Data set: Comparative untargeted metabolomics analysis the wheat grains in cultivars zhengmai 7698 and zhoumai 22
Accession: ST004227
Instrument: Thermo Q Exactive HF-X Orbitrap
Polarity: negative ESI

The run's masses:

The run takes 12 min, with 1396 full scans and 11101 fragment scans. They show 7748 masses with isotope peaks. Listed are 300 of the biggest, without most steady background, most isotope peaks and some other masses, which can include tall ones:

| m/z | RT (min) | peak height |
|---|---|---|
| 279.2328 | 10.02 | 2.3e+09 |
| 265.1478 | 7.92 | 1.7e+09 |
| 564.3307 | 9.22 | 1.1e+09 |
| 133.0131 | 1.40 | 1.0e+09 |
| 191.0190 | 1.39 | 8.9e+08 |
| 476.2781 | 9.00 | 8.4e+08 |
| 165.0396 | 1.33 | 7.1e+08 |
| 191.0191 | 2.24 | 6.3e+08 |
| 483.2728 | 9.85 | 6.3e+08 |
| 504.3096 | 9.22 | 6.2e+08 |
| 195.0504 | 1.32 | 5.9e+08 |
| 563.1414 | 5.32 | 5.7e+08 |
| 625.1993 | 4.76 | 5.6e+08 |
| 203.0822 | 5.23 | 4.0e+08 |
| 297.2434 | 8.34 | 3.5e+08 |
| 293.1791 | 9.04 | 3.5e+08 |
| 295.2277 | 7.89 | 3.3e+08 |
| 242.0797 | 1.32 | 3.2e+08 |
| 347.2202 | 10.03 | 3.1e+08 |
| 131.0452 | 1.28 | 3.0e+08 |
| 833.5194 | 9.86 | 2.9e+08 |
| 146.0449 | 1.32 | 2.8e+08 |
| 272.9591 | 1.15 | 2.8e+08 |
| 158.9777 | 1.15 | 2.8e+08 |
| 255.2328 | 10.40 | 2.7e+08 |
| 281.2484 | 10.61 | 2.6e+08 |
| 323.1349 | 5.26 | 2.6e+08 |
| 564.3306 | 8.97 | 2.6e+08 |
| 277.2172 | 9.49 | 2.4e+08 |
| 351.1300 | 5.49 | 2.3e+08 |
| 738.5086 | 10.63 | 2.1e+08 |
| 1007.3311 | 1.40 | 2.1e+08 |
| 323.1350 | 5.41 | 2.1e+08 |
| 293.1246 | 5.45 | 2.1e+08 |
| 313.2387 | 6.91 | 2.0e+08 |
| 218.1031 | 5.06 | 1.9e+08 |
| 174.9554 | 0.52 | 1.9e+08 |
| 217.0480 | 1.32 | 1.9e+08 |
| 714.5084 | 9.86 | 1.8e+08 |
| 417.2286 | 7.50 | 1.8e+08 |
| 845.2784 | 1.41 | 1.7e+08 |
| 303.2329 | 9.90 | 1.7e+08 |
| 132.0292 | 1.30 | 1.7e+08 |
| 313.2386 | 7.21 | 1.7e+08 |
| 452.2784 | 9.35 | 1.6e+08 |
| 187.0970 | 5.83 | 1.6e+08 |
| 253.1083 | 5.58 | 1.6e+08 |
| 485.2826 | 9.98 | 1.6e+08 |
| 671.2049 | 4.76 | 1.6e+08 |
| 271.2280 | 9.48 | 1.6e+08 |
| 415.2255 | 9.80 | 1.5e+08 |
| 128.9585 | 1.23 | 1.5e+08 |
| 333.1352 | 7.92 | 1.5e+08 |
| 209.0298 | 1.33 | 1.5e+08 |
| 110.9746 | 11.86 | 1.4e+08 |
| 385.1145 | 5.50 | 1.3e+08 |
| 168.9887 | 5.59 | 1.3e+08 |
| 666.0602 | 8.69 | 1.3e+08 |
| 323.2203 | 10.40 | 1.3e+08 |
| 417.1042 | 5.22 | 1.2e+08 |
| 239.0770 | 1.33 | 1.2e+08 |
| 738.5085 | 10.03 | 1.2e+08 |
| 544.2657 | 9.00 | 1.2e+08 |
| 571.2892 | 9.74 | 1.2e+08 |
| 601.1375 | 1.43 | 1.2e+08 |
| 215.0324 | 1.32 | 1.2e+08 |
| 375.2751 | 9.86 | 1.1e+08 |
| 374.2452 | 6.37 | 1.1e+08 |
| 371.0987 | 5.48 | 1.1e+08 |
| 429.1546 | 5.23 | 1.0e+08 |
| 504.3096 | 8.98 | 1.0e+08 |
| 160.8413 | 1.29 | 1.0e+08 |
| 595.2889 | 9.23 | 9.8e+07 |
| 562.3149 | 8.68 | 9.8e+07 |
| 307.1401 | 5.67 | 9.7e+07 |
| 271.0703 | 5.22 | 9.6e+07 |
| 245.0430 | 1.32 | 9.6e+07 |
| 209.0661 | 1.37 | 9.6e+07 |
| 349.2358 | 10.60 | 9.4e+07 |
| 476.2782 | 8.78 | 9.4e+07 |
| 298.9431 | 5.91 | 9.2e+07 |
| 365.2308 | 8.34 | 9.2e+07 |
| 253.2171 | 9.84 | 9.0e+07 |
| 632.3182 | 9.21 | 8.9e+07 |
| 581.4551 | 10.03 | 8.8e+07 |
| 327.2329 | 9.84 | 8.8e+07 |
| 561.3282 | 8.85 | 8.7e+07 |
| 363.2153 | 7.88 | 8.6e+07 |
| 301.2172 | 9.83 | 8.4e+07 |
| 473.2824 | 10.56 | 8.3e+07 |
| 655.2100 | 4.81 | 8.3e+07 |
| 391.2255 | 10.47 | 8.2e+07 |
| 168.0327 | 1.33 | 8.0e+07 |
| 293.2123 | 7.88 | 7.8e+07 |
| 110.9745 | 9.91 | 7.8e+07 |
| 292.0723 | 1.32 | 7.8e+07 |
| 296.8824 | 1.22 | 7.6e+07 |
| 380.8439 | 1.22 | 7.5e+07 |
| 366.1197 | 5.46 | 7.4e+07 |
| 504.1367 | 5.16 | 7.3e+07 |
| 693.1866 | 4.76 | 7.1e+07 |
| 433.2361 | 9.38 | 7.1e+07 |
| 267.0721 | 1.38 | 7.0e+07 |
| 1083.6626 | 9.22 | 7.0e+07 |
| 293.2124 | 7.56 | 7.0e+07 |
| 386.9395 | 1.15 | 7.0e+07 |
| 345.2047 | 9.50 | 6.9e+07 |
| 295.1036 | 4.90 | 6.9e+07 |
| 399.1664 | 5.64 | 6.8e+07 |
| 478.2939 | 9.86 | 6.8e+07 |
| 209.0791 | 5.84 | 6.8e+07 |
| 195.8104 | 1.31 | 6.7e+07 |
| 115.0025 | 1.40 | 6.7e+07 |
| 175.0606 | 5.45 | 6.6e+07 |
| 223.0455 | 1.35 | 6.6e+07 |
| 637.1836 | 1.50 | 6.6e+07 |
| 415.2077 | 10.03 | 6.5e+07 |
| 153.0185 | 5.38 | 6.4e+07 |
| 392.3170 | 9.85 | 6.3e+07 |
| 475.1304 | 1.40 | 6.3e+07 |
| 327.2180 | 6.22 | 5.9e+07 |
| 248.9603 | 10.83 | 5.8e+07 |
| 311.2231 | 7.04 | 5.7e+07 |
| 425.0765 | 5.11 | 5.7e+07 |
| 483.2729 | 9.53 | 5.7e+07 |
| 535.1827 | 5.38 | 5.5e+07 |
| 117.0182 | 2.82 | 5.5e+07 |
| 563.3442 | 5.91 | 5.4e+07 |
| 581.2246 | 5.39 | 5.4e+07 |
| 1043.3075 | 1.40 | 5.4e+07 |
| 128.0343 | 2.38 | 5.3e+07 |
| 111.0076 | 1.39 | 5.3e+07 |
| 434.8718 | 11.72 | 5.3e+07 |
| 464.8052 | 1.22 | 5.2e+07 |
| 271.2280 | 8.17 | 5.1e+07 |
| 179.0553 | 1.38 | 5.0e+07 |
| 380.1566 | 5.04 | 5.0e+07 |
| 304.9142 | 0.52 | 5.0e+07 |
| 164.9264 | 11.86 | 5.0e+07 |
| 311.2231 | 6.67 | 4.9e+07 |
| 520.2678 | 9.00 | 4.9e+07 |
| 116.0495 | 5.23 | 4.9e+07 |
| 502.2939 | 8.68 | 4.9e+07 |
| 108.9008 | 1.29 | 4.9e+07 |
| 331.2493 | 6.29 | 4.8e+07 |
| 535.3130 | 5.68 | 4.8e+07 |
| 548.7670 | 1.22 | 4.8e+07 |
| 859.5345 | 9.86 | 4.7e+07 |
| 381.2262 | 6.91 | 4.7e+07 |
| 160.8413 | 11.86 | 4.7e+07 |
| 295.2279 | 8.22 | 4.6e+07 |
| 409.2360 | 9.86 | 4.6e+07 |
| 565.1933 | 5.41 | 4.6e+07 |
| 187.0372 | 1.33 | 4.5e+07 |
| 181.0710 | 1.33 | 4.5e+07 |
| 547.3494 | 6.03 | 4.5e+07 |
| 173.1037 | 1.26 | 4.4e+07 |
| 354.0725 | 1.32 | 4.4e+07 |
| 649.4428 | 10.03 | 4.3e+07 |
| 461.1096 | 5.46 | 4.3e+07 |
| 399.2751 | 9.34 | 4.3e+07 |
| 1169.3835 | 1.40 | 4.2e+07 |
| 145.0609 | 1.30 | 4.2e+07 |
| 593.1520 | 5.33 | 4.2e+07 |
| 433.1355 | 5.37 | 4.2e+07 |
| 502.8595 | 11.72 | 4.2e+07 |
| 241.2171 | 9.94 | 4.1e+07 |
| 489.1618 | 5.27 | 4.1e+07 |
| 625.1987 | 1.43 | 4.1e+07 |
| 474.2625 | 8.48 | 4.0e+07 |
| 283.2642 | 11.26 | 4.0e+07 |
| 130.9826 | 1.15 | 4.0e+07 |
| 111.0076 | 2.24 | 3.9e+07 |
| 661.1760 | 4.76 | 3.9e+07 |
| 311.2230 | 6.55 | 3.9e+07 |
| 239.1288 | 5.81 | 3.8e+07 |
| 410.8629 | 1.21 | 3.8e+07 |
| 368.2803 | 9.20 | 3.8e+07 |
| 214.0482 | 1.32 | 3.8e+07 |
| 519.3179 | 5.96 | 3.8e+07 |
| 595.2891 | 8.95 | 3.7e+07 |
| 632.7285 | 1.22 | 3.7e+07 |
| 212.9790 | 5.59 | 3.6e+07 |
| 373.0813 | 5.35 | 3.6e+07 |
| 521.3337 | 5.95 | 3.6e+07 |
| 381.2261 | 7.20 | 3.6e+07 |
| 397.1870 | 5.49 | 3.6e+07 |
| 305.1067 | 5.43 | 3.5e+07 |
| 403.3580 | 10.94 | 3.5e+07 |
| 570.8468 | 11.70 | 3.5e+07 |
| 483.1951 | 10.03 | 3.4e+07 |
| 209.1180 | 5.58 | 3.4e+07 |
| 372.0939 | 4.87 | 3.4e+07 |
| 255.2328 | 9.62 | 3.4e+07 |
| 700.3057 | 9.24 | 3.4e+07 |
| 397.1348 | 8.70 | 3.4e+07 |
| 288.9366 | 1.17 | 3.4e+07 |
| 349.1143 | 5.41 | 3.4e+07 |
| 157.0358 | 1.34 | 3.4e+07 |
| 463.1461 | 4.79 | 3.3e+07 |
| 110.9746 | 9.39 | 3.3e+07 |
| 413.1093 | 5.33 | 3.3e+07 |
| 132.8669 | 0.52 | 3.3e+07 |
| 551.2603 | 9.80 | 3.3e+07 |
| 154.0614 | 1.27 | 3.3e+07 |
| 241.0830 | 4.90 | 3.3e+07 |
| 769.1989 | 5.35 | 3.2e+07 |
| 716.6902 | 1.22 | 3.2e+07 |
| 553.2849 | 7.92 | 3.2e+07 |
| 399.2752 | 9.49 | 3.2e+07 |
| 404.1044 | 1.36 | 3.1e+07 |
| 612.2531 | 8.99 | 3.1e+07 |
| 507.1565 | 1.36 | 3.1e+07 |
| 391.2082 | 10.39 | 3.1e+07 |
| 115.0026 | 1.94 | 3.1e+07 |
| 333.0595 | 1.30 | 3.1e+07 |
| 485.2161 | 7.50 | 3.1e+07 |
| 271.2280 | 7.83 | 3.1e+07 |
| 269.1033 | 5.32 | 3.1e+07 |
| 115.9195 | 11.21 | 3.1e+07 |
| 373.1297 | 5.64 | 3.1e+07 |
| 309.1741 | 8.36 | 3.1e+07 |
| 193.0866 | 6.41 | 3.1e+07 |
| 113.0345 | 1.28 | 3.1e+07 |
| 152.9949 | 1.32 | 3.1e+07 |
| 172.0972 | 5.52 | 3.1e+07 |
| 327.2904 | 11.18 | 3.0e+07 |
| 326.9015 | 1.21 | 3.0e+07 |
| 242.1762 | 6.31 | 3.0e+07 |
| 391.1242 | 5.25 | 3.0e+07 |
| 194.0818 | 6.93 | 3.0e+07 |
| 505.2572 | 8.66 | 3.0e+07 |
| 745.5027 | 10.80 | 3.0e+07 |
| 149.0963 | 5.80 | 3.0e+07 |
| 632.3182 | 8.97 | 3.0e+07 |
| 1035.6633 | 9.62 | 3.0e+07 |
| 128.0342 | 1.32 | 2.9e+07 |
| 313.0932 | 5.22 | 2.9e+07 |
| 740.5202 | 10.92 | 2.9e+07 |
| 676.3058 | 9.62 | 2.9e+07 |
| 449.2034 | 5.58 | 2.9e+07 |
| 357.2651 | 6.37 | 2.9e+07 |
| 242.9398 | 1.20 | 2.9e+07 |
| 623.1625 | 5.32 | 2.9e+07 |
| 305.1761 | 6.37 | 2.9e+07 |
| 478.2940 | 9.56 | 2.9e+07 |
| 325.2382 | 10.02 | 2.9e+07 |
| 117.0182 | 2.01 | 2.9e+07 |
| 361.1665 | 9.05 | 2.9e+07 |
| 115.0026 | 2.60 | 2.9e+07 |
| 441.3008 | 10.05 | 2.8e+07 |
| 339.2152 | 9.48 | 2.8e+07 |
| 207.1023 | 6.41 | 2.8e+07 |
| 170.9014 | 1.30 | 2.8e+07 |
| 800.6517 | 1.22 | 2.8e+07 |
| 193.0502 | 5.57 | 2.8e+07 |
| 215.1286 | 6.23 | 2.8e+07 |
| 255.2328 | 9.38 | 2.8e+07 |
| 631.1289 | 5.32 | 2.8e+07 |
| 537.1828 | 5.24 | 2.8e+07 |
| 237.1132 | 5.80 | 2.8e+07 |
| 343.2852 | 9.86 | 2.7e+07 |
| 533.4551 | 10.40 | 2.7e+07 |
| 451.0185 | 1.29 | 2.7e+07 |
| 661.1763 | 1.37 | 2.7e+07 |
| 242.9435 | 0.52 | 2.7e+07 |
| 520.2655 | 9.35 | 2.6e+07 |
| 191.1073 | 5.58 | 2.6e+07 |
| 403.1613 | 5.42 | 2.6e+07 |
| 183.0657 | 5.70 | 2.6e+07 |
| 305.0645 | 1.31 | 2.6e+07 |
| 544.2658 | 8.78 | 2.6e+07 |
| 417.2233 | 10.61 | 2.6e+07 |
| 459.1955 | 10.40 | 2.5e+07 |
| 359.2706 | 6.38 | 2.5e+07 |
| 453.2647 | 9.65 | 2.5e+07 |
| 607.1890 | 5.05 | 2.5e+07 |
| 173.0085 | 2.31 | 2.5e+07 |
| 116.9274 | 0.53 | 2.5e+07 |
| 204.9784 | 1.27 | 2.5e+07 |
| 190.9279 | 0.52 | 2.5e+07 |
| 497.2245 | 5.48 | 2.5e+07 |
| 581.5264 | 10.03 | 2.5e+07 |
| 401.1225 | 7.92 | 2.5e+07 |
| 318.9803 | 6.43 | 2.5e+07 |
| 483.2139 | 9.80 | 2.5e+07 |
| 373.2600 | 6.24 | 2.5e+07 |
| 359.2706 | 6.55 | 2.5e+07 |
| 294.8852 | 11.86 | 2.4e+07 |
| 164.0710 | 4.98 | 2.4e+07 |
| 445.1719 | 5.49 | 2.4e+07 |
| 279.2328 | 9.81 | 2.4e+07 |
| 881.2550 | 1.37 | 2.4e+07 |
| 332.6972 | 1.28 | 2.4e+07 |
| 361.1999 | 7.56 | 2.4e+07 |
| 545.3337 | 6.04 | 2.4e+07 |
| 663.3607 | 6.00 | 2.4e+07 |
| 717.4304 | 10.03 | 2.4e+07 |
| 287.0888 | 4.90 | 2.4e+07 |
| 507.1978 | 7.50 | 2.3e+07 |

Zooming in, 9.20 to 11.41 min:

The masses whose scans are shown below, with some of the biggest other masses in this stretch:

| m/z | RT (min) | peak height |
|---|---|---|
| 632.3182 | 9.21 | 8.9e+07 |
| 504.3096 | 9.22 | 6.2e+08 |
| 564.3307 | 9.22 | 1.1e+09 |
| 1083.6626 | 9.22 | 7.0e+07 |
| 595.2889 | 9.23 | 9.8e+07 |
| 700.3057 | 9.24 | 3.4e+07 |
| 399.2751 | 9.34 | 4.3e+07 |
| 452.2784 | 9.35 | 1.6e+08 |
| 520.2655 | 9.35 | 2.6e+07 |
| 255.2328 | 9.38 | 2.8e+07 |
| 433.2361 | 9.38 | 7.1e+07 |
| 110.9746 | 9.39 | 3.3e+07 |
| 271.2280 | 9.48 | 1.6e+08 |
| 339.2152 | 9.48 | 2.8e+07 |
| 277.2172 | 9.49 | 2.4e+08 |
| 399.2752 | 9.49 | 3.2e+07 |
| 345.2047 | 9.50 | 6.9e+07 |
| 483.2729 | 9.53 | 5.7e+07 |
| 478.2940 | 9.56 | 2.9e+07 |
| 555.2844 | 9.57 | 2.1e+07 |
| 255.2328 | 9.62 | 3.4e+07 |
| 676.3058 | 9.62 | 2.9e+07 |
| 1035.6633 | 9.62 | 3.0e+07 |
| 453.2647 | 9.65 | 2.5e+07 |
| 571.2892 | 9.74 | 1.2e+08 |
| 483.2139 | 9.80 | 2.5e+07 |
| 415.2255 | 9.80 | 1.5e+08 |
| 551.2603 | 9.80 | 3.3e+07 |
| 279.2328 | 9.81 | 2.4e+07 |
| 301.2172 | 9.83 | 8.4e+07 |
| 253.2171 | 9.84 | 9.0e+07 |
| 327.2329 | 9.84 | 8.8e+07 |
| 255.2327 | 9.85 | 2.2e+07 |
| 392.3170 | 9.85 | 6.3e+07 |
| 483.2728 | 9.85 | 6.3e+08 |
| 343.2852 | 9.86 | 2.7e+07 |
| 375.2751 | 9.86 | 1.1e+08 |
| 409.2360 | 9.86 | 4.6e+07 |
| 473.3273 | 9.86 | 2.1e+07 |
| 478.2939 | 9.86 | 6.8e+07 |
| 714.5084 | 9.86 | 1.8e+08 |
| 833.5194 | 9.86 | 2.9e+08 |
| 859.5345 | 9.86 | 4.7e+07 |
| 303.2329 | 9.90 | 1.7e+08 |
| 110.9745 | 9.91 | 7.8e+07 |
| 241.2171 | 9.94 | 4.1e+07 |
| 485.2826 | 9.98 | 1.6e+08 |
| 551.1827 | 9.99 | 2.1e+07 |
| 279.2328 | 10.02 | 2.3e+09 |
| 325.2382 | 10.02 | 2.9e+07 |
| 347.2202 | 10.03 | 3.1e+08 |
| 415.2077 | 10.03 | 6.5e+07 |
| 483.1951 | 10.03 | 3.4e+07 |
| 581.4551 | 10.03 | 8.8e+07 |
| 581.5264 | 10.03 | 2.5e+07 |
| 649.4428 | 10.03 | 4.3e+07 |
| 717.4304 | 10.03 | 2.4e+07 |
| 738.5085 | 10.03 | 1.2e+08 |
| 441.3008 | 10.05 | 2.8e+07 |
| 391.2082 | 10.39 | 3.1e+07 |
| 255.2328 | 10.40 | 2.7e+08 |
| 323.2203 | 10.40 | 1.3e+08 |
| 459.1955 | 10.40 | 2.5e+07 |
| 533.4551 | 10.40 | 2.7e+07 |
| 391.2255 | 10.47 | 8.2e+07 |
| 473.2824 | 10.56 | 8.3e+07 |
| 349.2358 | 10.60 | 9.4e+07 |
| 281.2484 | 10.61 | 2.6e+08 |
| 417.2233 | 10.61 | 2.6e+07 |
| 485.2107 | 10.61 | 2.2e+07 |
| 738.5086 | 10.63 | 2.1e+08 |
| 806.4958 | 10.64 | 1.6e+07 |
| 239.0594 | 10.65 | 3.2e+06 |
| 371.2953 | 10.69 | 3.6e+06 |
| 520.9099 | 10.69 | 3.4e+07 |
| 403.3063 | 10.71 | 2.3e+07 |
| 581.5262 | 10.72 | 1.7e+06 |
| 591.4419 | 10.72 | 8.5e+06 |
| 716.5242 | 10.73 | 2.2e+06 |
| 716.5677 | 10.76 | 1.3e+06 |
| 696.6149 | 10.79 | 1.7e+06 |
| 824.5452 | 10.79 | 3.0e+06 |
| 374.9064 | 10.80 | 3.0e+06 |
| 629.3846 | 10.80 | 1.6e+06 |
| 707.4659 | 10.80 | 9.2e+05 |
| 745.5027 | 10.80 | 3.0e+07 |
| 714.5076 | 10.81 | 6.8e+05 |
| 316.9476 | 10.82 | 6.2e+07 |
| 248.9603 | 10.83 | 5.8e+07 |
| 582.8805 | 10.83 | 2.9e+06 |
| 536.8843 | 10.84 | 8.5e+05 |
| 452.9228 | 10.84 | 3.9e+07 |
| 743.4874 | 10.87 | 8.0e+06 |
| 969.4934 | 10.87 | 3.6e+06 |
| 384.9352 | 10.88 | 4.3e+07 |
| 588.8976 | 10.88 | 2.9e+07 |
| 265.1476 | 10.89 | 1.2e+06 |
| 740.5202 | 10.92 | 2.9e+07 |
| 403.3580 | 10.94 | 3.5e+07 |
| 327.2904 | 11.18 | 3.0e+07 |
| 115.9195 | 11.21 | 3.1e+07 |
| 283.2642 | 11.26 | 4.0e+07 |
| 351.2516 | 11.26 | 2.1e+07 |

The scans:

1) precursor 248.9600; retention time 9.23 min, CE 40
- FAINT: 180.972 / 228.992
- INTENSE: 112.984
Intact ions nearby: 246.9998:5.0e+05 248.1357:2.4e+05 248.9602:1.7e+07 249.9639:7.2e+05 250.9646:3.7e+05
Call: Reads as salt cluster ion (C4O4F6Na-).

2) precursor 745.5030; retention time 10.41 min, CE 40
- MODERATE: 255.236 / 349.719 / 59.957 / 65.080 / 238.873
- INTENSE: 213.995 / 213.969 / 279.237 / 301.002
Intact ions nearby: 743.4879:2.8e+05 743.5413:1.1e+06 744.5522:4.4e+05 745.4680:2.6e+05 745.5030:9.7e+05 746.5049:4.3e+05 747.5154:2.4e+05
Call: Ion formula C40H74O10P-; adduct and structure open. This scan alone may not settle the call.

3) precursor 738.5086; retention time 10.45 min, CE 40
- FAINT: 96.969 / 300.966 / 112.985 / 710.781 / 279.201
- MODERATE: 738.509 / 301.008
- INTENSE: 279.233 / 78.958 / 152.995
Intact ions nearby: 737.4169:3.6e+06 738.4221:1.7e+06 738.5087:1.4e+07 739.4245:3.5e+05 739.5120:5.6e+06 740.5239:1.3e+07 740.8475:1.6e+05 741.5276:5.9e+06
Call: Ion formula probably C41H73NO8P-. This scan alone may not settle the call.

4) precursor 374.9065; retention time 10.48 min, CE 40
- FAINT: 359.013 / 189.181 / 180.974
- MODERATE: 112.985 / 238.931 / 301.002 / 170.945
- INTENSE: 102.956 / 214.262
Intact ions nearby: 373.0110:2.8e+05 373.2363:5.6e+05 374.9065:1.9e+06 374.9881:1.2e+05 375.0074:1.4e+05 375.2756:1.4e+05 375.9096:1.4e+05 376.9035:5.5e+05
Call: Reads as salt cluster ion (C5H5O10ClNa5-). This scan alone may not settle the call.

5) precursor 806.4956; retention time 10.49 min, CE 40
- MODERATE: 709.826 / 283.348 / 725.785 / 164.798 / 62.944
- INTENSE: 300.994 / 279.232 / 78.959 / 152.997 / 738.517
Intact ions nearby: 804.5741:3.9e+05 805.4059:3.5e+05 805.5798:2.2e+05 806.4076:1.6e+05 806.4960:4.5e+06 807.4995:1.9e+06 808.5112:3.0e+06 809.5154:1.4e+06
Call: Ion formula C42H74NNaO10P-; adduct and structure open. This ion alone may not settle the call.

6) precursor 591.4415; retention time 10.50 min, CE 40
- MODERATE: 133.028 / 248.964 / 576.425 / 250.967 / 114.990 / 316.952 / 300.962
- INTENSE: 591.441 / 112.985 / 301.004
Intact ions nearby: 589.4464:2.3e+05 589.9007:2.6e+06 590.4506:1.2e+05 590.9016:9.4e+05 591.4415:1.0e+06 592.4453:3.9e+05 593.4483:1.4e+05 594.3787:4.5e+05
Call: Ion formula C39H59O4-; adduct and structure open. This scan alone may not settle the call.

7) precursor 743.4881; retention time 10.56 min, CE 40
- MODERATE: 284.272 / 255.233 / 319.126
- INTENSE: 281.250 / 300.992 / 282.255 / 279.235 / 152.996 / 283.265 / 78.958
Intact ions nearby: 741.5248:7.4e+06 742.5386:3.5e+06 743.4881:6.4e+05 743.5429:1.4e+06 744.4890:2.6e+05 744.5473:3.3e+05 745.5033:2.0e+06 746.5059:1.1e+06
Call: Ion formula C40H72O10P-; adduct and structure open. The spectrum may be mixed.

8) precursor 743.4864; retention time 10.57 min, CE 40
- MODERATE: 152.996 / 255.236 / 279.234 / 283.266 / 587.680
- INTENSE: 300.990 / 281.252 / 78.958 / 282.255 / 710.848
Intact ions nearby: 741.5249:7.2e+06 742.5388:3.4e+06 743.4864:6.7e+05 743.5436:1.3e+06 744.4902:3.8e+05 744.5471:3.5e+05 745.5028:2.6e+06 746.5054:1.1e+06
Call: Ion formula C40H72O10P-; adduct and structure open. This scan alone may not settle the call. The spectrum may be mixed.

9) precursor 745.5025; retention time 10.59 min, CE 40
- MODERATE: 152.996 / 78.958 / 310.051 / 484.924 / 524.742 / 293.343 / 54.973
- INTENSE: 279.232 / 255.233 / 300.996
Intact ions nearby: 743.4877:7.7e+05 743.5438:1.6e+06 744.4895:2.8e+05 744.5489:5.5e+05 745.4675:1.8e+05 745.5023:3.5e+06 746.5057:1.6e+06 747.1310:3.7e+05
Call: Fragments are those of a phosphatidylglycerol (or its isomer BMP). Mass fits PG 16:0_18:2, C40H75O10P, as [M-H]-.
Peaks: m/z 78.958 O3P-

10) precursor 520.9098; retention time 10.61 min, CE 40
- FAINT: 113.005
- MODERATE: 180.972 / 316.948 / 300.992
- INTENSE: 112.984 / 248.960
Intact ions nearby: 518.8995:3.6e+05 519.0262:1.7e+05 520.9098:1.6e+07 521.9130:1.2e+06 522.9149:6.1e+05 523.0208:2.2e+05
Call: Reads as inorganic or metal-containing ion.

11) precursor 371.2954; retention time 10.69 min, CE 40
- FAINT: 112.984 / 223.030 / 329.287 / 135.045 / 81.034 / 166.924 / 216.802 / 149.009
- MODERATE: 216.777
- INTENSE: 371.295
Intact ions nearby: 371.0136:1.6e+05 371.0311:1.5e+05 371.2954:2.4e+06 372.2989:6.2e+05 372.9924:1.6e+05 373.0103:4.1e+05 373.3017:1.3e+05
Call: Ion formula C25H39O2-; adduct and structure open. This scan alone may not settle the call.

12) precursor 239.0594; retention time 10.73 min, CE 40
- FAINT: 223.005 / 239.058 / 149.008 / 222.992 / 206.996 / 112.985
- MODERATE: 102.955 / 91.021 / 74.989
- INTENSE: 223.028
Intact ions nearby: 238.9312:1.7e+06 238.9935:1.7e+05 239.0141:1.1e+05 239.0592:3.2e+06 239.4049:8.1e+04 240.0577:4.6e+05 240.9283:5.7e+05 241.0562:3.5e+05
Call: Ranked ion formulas (unconfirmed): C8H15O6S-, score 0.08. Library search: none.

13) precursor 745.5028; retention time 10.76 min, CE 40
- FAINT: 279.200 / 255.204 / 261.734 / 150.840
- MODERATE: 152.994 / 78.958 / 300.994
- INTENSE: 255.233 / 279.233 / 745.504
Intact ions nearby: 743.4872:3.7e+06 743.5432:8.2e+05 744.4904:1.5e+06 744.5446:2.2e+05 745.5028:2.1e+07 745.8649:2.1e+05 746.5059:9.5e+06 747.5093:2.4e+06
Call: Fragments are those of a phosphatidylglycerol (or its isomer BMP). Mass fits PG 16:0_18:2, C40H75O10P, as [M-H]-.
Peaks: m/z 78.958 O3P-; m/z 152.994 C3H6O5P-; m/z 745.504 C40H74O10P- (precursor)

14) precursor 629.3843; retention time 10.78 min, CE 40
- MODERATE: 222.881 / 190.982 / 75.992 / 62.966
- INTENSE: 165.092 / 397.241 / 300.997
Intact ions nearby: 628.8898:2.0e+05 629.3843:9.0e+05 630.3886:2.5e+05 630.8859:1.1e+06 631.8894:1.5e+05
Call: Ranked ion formulas (unconfirmed): C33H58O9P-, score 0.48. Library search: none.

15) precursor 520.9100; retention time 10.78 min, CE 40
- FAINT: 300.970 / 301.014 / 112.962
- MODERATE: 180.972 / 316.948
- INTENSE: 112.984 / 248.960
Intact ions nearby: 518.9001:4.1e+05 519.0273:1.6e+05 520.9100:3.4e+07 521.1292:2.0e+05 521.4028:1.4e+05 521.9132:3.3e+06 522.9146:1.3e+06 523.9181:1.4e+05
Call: Reads as inorganic or metal-containing ion.

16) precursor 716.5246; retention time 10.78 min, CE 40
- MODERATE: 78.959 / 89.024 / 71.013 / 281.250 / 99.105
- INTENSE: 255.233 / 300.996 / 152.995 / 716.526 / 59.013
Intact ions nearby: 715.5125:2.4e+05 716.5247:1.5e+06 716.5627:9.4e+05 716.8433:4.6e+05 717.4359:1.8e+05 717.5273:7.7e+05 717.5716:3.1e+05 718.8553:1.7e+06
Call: Ion formula probably C39H75NO8P-.

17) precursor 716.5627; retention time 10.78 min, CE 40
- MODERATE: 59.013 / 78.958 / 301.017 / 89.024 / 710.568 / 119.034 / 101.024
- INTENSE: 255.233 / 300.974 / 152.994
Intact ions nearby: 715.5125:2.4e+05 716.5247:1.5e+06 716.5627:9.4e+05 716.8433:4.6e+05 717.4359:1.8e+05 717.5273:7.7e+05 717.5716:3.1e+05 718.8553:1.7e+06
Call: No formula scored well. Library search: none. The spectrum may be mixed.

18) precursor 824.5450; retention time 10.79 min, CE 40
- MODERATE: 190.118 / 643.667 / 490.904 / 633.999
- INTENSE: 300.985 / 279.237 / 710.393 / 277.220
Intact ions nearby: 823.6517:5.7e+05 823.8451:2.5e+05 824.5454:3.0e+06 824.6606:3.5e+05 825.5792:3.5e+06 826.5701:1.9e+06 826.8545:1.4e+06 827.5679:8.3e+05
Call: Ion formula probably C45H79NO10P-. Much of the strong signal is not assigned to this ion.

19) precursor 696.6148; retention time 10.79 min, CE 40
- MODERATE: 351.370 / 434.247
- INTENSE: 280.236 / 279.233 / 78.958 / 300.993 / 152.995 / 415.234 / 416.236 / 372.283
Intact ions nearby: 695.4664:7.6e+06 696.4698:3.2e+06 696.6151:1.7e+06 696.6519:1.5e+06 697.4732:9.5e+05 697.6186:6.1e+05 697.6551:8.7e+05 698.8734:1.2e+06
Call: No formula scored well. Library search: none. The spectrum may be mixed.

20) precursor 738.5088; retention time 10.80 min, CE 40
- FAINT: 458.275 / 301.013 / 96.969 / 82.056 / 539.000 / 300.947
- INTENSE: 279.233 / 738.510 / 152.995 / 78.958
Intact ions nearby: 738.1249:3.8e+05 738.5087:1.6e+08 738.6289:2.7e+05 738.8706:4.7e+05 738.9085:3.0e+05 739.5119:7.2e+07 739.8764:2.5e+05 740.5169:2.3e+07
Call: Ion formula C41H73NO8P-; adduct and structure open.

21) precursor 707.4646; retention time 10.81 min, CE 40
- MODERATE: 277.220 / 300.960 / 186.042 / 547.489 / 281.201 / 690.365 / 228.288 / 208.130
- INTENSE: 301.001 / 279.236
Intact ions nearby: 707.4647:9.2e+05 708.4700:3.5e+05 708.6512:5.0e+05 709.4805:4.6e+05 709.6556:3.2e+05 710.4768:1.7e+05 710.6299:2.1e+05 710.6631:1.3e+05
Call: Ranked ion formulas (unconfirmed): C34H69N4O7P2-, score 0.26. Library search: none.

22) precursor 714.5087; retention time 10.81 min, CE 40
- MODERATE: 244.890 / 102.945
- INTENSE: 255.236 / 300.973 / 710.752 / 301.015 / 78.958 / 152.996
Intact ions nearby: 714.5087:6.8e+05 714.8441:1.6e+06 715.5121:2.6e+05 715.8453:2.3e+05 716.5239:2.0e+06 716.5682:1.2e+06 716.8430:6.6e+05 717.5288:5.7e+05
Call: Ion formula probably C39H73NO8P-. This scan alone may not settle the call. Much of the strong signal is not assigned to this ion. The spectrum may be mixed.

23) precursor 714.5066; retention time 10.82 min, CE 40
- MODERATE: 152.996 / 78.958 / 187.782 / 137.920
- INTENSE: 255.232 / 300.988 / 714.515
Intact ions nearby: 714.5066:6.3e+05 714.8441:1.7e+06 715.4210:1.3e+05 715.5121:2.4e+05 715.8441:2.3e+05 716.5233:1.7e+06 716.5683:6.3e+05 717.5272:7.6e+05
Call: Ion formula probably C39H73NO8P-. The spectrum may be mixed.

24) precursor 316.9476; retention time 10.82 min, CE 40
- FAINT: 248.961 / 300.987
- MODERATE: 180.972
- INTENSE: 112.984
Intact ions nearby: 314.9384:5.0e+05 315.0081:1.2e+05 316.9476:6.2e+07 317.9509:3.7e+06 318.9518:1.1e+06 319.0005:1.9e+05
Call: Reads as salt cluster ion (C5HO6F6Na2-).

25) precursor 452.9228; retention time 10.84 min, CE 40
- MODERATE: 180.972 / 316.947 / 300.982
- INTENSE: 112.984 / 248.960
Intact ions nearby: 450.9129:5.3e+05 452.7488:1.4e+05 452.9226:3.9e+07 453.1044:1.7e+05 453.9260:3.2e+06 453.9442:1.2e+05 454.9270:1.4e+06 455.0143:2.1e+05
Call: Reads as inorganic or metal-containing ion.

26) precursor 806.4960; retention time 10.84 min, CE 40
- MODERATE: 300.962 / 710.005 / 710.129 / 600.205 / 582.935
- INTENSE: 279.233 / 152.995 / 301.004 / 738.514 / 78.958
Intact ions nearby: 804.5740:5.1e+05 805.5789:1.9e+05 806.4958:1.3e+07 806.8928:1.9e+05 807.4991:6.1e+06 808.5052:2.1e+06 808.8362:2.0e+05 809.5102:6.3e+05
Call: Ion formula C42H74NNaO10P-; adduct and structure open. This ion alone may not settle the call.

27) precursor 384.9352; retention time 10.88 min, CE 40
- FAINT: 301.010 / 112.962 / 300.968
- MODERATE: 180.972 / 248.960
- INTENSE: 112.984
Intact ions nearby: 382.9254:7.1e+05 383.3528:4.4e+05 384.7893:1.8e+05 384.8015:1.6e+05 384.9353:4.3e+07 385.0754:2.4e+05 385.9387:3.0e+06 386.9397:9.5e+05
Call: Reads as salt cluster ion (C6O6F9Na2-).

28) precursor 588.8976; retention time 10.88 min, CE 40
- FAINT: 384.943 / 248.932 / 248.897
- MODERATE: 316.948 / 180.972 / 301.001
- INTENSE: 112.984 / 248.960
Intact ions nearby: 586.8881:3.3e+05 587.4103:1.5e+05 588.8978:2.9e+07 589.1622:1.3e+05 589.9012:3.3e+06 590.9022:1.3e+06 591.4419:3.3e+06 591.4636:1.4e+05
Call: Reads as inorganic or metal-containing ion.

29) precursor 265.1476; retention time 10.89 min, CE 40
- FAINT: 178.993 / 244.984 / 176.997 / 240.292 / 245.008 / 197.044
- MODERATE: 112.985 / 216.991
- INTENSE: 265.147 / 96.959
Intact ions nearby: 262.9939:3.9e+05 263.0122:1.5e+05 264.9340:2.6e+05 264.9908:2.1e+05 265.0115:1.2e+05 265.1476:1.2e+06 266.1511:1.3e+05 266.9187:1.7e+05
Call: [M-H]- of C12H26O4S; probably Dodecyl sulfate, CCCCCCCCCCCCOS(=O)(=O)O or a near isomer. Class: Organic sulfuric acids and derivatives.
Peaks: m/z 96.959 HO4S-; m/z 265.147 C12H25O4S- (precursor)

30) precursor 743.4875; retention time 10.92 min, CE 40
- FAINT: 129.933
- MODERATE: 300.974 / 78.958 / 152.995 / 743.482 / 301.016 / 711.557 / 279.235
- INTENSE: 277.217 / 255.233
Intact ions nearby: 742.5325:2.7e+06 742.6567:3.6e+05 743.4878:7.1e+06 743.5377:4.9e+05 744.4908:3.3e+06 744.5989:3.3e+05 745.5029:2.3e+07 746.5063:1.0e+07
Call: PG 16:0_18:3, C40H73O10P, [M-H]-; phosphatidylglycerol (or its isomer BMP) by its class-specific fragments. Double-bond positions are not determined.
Peaks: m/z 78.958 O3P-; m/z 152.995 C3H6O5P-; m/z 743.482 C40H72O10P- (precursor)

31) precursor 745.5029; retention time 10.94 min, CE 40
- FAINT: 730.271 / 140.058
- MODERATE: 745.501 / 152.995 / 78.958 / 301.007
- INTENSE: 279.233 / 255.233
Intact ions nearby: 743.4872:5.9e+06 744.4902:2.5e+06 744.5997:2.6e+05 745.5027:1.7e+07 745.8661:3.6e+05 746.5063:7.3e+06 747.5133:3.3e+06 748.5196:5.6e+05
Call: Fragments are those of a phosphatidylglycerol (or its isomer BMP). Mass fits PG 16:0_18:2, C40H75O10P, as [M-H]-.
Peaks: m/z 78.958 O3P-; m/z 152.995 C3H6O5P-; m/z 745.501 C40H74O10P- (precursor)

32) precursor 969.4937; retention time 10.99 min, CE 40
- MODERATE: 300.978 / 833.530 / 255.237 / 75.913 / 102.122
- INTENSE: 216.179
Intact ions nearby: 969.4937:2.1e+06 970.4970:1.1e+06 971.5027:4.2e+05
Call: Ion formula probably C47H77F3O15P-. This ion alone may not settle the call. Much of the strong signal is not assigned to this ion.

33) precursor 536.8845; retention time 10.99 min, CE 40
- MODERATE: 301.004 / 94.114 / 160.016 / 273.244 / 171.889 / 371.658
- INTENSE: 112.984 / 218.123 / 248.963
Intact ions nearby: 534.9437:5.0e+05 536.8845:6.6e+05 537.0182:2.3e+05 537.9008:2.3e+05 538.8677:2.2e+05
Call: Reads as inorganic or metal-containing ion. This scan alone may not settle the call.

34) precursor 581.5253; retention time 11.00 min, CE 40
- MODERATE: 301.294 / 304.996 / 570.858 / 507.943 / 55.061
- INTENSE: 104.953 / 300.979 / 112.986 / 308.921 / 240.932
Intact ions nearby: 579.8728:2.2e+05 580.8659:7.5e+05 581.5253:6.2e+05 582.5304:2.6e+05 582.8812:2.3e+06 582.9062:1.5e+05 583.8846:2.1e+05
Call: Reads as inorganic or metal-containing ion. The spectrum may be mixed.

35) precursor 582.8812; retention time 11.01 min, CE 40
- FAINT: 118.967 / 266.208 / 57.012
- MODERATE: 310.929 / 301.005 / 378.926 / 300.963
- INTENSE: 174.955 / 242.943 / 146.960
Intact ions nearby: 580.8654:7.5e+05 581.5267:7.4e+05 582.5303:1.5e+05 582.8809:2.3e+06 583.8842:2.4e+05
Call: Reads as inorganic or metal-containing ion.

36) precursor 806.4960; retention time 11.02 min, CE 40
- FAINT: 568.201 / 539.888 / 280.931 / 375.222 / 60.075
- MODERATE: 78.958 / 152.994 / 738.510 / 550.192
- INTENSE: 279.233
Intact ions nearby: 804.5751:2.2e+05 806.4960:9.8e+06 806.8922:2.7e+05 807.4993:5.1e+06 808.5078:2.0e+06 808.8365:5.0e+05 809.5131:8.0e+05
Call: Ion formula probably C42H74NNaO10P-. This ion alone may not settle the call.

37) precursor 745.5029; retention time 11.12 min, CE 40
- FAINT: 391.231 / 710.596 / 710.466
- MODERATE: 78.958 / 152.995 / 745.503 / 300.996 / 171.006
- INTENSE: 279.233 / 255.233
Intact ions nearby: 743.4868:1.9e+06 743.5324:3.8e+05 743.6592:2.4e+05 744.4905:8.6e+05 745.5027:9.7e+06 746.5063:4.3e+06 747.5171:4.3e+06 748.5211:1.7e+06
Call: phosphatidylglycerol (or its isomer BMP); PG 16:0_18:2; C40H75O10P; [M-H]-.
Peaks: m/z 78.958 O3P-; m/z 152.995 C3H6O5P-; m/z 171.006 C3H8O6P-; m/z 745.503 C40H74O10P- (precursor)

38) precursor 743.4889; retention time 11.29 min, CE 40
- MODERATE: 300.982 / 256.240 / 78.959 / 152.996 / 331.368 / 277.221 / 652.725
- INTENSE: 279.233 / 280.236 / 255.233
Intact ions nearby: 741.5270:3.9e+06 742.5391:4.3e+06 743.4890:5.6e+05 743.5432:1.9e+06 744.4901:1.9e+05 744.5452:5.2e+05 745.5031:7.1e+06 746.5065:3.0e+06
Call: Ion formula probably C40H72O10P-. This scan alone may not settle the call. The spectrum may be mixed.

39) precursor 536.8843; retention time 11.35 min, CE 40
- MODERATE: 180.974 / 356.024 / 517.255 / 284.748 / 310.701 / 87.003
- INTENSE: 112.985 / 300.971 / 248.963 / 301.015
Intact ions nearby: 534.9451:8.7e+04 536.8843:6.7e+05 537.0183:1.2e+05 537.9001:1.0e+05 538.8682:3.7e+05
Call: Reads as inorganic or metal-containing ion.

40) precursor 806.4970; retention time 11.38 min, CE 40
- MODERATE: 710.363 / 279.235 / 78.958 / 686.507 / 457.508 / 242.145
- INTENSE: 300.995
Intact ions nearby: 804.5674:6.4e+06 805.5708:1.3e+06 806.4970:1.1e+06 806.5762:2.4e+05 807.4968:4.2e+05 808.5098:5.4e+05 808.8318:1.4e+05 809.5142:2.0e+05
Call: Ion formula probably C44H73NO10P-. This scan alone may not settle the call.

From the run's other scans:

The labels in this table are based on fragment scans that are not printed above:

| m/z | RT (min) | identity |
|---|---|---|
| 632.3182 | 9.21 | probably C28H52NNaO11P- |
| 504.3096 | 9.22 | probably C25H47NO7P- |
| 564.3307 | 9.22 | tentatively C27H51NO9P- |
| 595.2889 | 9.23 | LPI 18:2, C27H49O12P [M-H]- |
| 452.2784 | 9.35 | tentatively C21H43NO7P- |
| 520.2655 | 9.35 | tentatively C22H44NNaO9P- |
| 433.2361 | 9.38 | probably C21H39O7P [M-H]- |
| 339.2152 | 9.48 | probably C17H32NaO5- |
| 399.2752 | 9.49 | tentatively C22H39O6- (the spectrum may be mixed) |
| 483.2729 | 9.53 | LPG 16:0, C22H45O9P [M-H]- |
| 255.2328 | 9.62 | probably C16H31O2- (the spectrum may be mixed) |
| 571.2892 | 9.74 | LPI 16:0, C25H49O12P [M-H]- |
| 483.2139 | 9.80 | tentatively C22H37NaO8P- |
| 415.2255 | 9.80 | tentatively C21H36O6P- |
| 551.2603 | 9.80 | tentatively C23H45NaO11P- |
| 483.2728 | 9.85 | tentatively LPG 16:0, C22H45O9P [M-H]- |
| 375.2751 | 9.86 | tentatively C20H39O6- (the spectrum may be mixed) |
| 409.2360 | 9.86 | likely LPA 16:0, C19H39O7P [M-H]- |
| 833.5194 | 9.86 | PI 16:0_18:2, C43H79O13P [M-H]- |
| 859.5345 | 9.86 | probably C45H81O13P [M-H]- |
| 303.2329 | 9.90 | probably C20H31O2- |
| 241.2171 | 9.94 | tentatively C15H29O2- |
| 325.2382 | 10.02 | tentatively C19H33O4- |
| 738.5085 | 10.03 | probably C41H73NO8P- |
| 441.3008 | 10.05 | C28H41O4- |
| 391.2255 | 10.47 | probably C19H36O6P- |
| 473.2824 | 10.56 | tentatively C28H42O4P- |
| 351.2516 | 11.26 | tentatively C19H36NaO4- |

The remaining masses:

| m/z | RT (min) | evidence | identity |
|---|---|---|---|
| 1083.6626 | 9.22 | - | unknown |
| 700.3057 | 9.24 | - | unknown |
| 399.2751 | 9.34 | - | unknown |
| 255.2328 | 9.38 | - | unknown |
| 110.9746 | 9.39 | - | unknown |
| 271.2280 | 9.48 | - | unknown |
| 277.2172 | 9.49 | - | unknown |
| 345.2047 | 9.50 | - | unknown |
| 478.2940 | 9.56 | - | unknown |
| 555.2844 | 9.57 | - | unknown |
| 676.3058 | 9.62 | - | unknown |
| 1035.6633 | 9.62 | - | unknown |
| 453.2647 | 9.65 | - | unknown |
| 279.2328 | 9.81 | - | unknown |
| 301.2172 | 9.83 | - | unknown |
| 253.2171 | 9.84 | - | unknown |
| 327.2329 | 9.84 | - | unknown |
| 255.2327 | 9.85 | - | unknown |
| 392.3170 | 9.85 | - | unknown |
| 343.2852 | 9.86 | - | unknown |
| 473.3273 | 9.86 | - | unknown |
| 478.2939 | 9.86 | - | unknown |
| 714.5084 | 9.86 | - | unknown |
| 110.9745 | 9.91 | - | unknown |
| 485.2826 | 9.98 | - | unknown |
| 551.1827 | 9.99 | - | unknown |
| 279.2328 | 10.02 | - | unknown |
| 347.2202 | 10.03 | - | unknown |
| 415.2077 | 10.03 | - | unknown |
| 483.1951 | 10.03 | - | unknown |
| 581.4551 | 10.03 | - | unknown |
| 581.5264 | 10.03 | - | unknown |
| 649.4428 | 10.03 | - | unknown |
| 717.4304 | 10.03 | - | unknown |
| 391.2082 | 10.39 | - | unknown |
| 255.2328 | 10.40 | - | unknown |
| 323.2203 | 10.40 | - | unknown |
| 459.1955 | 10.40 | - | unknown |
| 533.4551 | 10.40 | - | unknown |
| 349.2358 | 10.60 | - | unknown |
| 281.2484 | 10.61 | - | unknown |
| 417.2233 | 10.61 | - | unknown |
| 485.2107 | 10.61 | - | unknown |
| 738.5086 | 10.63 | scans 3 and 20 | tentatively C41H73NO8P- |
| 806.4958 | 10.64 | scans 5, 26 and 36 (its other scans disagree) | probably C42H74NNaO10P- |
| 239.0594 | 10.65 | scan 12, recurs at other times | unknown (perhaps background, or a peak's tail) |
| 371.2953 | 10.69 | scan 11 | probably C25H39O2- |
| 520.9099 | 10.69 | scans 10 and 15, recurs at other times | probably an inorganic or metal-containing ion (perhaps background, or a peak's tail) |
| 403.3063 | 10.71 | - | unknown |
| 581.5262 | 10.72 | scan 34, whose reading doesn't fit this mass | unknown |
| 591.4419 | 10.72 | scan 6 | probably C39H59O4- |
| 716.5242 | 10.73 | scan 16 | tentatively C39H75NO8P- |
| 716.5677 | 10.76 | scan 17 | unknown |
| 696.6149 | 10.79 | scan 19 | unknown |
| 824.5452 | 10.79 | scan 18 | tentatively C45H79NO10P- (the spectrum may be mixed) |
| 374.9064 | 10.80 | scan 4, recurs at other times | probably a salt cluster ion (perhaps background, or a peak's tail) |
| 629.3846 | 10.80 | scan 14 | unknown |
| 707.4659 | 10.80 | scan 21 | unknown |
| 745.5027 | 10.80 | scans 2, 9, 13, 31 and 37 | PG 16:0_18:2 or its isomer BMP, C40H75O10P [M-H]- |
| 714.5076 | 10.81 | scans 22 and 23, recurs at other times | tentatively C39H73NO8P- (the spectrum may be mixed) (perhaps background, or a peak's tail) |
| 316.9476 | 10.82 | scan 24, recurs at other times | probably a salt cluster ion (perhaps background, or a peak's tail) |
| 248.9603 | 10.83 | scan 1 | probably a salt cluster ion |
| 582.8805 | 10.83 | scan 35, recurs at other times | probably an inorganic or metal-containing ion (perhaps background, or a peak's tail) |
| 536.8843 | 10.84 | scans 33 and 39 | probably an inorganic or metal-containing ion |
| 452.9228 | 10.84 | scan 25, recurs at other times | probably an inorganic or metal-containing ion (perhaps background, or a peak's tail) |
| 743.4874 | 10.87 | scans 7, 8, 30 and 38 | PG 16:0_18:3 or its isomer BMP, C40H73O10P [M-H]- |
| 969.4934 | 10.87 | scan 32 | tentatively C47H77F3O15P- (the spectrum may be mixed) |
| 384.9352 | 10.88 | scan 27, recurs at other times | probably a salt cluster ion (perhaps background, or a peak's tail) |
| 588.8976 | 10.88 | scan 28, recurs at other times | probably an inorganic or metal-containing ion (perhaps background, or a peak's tail) |
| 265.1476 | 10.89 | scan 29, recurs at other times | likely Dodecyl sulfate or an isomer, C12H26O4S [M-H]-, usually a lab contaminant (perhaps background, or a peak's tail) |
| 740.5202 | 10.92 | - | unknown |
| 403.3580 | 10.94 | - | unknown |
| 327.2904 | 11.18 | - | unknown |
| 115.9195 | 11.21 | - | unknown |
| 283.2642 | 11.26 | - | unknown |